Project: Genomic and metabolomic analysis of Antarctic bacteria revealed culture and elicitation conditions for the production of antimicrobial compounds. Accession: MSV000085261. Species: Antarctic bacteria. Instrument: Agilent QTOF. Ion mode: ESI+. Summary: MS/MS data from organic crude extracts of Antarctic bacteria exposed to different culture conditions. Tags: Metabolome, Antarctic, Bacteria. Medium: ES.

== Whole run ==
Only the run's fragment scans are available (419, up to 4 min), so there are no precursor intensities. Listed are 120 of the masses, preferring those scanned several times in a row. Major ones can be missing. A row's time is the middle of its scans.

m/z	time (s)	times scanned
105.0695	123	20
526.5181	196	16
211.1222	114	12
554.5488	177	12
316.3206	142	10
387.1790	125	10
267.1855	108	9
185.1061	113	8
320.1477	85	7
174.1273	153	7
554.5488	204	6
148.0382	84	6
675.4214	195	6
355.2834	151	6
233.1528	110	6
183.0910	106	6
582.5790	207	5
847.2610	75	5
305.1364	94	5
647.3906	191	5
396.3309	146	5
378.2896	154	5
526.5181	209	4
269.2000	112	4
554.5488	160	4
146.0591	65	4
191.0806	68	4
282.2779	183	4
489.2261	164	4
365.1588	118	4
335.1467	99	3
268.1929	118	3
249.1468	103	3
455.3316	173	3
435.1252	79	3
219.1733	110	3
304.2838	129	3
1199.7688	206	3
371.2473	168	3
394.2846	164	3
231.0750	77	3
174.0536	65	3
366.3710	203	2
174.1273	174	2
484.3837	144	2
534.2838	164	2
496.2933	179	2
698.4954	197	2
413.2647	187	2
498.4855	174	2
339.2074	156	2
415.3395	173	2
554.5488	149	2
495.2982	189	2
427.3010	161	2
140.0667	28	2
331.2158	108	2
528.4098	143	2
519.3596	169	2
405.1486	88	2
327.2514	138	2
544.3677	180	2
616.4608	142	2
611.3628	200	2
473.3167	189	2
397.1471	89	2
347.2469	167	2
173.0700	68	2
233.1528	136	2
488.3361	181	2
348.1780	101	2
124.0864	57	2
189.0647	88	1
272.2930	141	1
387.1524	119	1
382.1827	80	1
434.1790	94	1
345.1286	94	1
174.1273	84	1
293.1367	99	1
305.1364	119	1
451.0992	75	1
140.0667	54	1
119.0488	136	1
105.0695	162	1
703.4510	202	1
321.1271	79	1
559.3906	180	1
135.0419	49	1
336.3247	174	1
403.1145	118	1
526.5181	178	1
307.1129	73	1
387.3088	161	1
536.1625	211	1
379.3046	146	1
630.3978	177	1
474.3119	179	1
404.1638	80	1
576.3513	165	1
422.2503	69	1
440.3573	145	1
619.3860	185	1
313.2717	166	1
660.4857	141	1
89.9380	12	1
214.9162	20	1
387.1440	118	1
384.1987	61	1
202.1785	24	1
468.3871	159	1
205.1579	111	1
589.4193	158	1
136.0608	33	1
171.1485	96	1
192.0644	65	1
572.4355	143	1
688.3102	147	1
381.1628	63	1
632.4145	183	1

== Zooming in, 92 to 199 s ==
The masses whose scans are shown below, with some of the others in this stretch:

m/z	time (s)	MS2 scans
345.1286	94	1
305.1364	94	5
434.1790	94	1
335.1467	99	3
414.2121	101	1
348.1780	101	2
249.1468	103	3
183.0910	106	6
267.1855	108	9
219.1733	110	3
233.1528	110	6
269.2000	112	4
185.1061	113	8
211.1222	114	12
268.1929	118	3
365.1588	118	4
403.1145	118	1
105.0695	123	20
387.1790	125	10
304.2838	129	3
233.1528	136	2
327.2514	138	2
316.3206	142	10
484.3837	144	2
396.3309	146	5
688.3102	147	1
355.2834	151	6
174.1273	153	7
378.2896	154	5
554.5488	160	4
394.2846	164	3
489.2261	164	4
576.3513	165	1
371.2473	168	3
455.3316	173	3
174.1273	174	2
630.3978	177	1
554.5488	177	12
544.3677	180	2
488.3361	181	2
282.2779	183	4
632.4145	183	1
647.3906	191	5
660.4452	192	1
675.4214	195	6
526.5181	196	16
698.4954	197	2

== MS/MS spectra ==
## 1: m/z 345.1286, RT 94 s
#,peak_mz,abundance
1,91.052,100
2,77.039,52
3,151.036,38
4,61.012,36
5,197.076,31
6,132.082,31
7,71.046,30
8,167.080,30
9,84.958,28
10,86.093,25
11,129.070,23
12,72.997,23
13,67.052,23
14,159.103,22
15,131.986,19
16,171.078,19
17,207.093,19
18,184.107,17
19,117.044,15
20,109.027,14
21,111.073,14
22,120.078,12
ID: Composition C17H22NaO6+; not identified further. This ion alone may not settle the call.

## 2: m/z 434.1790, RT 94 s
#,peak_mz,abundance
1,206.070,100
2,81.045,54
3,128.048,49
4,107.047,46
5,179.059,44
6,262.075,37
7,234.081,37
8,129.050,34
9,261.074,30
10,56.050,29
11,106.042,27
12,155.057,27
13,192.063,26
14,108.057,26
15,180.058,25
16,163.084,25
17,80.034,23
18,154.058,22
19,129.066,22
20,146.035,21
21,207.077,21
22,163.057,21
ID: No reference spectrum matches. No formula scored well. By mass alone: 81.045 C4H5N2+, 56.050 C3H6N+.

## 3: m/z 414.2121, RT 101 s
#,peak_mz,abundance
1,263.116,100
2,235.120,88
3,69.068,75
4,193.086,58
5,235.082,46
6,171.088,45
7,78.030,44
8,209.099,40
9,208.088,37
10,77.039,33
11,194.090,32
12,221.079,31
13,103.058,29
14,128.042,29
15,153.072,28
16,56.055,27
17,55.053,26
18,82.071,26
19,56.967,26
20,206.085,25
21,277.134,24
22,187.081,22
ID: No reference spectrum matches. No formula scored well. By mass alone: 55.053 C4H7+.

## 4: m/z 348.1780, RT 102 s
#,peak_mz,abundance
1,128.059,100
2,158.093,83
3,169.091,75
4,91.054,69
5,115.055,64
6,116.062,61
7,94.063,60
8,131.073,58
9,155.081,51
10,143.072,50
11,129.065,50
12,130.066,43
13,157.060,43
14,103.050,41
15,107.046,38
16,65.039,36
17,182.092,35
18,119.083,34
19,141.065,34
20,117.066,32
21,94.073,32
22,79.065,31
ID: Tentative composition C19H26NO5+. A better scan would help confirm this. Some main peaks are unassigned, so the spectrum may be mixed.

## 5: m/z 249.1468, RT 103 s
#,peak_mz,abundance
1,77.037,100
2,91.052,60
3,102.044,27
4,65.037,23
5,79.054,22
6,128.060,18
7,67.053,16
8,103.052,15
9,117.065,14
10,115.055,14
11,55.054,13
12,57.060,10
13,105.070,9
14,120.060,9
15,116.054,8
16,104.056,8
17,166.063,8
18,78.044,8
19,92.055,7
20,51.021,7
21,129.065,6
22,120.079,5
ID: Likely formula C15H20O3 ([M+H]+, ion C15H21O3+). (p = 0.91).
Fragment ions: 51.021 C4H3+; 55.054 C4H7+; 65.037 C5H5+; 67.053 C5H7+; 77.037 C6H5+; 79.054 C6H7+; 105.070 C8H9+; 115.055 C9H7+

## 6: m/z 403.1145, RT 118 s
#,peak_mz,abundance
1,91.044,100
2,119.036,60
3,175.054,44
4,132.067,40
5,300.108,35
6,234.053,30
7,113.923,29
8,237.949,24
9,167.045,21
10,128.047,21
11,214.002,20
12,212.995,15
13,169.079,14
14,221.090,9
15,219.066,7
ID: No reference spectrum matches. Formula candidates: C16H23N2O8S+, score 0.13.

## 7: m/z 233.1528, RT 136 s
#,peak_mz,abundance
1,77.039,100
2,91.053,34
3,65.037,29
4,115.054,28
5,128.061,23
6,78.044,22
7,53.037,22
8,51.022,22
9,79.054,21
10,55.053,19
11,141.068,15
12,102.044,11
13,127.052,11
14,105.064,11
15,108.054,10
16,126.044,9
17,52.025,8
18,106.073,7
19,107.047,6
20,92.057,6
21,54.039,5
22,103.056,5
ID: Likely formula C15H20O2 ([M+H]+, ion C15H21O2+). A better scan would help confirm this. (p = 0.89).
Fragment ions: 51.022 C4H3+; 53.037 C4H5+; 55.053 C4H7+; 65.037 C5H5+; 77.039 C6H5+; 79.054 C6H7+; 91.053 C7H7+; 115.054 C9H7+

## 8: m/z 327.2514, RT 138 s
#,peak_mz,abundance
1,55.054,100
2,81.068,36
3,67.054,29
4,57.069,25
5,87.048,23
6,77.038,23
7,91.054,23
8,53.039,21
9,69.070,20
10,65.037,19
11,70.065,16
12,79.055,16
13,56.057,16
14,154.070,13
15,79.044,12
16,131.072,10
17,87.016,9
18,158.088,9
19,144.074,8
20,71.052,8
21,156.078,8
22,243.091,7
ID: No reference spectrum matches. No formula scored well. By mass alone: 79.055 C6H7+, 70.065 C4H8N+, 69.070 C5H9+, 57.069 C4H9+, 55.054 C4H7+, 53.039 C4H5+. Commonly read as 70.065 (proline immonium), though other structures fit.

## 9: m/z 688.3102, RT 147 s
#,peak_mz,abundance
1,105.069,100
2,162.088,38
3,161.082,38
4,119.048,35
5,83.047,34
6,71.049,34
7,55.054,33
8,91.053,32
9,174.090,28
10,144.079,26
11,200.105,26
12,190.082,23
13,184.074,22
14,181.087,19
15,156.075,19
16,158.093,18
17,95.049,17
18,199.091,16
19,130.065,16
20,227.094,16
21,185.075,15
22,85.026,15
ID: Tentative composition C40H42N5O6+. (p = 0.57).
Fragment ions: 55.054 C4H7+; 71.049 C4H7O+; 91.053 C7H7+; 95.049 C6H7O+; 105.069 C8H9+; 119.048 C8H7O+; 130.065 C9H8N+; 144.079 C10H10N+; 156.075 C6H10N3O2+; 158.093 C6H12N3O2+; 162.088 C5H12N3O3+; 174.090 C11H12NO+; 190.082 C6H12N3O4+; 199.091 C5H15N2O6+; 200.105 C13H14NO+

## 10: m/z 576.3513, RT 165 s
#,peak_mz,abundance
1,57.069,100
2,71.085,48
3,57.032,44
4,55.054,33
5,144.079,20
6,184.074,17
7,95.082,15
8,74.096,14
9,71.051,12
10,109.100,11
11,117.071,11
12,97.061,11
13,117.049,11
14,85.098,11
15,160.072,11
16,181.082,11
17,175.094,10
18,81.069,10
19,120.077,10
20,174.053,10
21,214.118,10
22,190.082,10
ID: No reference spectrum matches. No formula scored well. By mass alone: 74.096 C4H12N+, 71.085 C5H11+, 57.069 C4H9+, 57.032 C3H5O+, 55.054 C4H7+.

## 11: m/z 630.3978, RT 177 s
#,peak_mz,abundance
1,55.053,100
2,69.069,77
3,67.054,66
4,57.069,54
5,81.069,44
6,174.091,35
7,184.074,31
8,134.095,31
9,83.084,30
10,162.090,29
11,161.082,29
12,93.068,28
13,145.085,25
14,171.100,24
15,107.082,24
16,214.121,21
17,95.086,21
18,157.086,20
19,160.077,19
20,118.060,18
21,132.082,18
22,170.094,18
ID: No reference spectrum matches. No formula scored well. By mass alone: 95.086 C7H11+, 83.084 C6H11+, 69.069 C5H9+, 57.069 C4H9+, 55.053 C4H7+.

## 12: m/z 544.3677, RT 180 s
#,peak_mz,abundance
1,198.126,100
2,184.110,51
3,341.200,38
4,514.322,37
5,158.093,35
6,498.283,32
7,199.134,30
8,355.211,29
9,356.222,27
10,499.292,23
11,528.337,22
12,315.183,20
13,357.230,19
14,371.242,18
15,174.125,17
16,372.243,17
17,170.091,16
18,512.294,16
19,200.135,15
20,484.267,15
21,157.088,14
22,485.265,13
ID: Tentative composition C38H46N3+. (p = 0.68).
Fragment ions: 184.110 C13H14N+; 198.126 C14H16N+; 315.183 C22H23N2+; 341.200 C24H25N2+; 357.230 C25H29N2+; 372.243 C25H30N3+; 514.322 C36H40N3+ loss of C2H6; 528.337 C37H42N3+ loss of CH4
Structure candidates for C38H45N3 [M+H]+, most likely first: CC1=CC(C)(C)Nc2ccc(Cc3cc(Cc4ccc5c(c4)C(C)=CC(C)(C)N5)c4c(c3)C(C)=CC(C)(C)N4)cc21 11%; CC1=CC(C)(C)Nc2ccc(C(C)(c3ccc4c(c3)C(C)=CC(C)(C)N4)c3ccc4c(c3)C(C)=CC(C)(C)N4)cc21 (in silico) 10%; something else 79%

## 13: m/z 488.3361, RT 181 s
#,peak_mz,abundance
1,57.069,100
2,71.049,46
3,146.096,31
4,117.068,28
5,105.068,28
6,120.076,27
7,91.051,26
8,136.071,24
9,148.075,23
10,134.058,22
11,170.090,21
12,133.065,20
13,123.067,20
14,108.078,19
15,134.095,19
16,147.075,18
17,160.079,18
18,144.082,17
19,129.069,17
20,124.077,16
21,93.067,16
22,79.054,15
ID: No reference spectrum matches. No formula scored well. By mass alone: 147.075 C5H11N2O3+, 57.069 C4H9+.

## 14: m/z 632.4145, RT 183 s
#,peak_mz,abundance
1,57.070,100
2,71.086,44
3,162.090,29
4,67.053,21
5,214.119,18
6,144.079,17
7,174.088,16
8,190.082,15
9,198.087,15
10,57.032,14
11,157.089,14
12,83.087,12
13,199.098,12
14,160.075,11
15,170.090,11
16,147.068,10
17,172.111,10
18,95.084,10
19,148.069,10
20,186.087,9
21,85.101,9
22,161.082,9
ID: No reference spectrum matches. Formula candidates: C36H58NO8+, score 0.27. By mass alone: 85.101 C6H13+, 71.086 C5H11+, 57.070 C4H9+, 57.032 C3H5O+.

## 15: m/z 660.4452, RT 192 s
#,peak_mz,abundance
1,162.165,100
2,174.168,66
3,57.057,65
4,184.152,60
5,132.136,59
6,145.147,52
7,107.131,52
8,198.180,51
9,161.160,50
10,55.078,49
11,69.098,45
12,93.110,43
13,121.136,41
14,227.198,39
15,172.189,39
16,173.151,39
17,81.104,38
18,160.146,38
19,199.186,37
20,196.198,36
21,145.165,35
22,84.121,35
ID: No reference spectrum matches. No formula scored well. By mass alone: 132.136 C7H18NO+.

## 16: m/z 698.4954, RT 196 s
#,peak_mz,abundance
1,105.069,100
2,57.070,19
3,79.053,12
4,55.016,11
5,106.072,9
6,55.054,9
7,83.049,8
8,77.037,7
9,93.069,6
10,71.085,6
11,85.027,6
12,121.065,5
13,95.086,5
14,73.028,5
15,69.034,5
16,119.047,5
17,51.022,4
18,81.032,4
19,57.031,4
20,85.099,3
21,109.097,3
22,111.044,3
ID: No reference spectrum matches. No formula scored well. By mass alone: 95.086 C7H11+, 73.028 C3H5O2+, 71.085 C5H11+, 57.070 C4H9+, 55.054 C4H7+, 55.016 C3H3O+.

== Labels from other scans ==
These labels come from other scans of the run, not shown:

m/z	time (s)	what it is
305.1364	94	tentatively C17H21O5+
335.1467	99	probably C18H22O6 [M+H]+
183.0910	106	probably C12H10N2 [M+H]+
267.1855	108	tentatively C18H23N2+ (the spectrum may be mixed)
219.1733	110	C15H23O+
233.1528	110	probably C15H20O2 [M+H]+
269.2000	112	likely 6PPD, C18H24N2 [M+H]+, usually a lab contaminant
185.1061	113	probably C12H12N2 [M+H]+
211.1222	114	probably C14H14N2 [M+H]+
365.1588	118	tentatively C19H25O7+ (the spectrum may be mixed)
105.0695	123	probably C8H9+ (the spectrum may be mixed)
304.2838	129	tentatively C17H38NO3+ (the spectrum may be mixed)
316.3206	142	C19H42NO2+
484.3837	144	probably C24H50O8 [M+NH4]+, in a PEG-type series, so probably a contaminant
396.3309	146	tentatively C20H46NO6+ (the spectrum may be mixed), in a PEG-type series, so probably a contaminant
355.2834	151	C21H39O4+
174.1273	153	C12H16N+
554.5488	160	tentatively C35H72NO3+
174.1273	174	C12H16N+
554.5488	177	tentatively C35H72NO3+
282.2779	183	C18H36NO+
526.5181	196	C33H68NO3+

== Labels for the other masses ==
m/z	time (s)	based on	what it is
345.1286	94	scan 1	probably C17H22NaO6+
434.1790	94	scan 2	not assigned
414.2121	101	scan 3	not assigned
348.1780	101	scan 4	tentatively C19H26NO5+ (the spectrum may be mixed)
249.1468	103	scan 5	probably C15H20O3 [M+H]+
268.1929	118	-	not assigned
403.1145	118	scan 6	not assigned
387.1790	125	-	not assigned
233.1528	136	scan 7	probably C15H20O2 [M+H]+
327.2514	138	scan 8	not assigned
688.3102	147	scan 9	tentatively C40H42N5O6+
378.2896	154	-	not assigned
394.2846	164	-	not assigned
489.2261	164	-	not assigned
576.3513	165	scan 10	not assigned
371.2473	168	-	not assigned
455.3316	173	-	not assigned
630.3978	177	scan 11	not assigned
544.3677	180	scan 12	tentatively C38H46N3+
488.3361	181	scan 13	not assigned
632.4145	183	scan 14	not assigned
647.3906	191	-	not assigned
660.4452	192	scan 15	not assigned
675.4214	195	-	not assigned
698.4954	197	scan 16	not assigned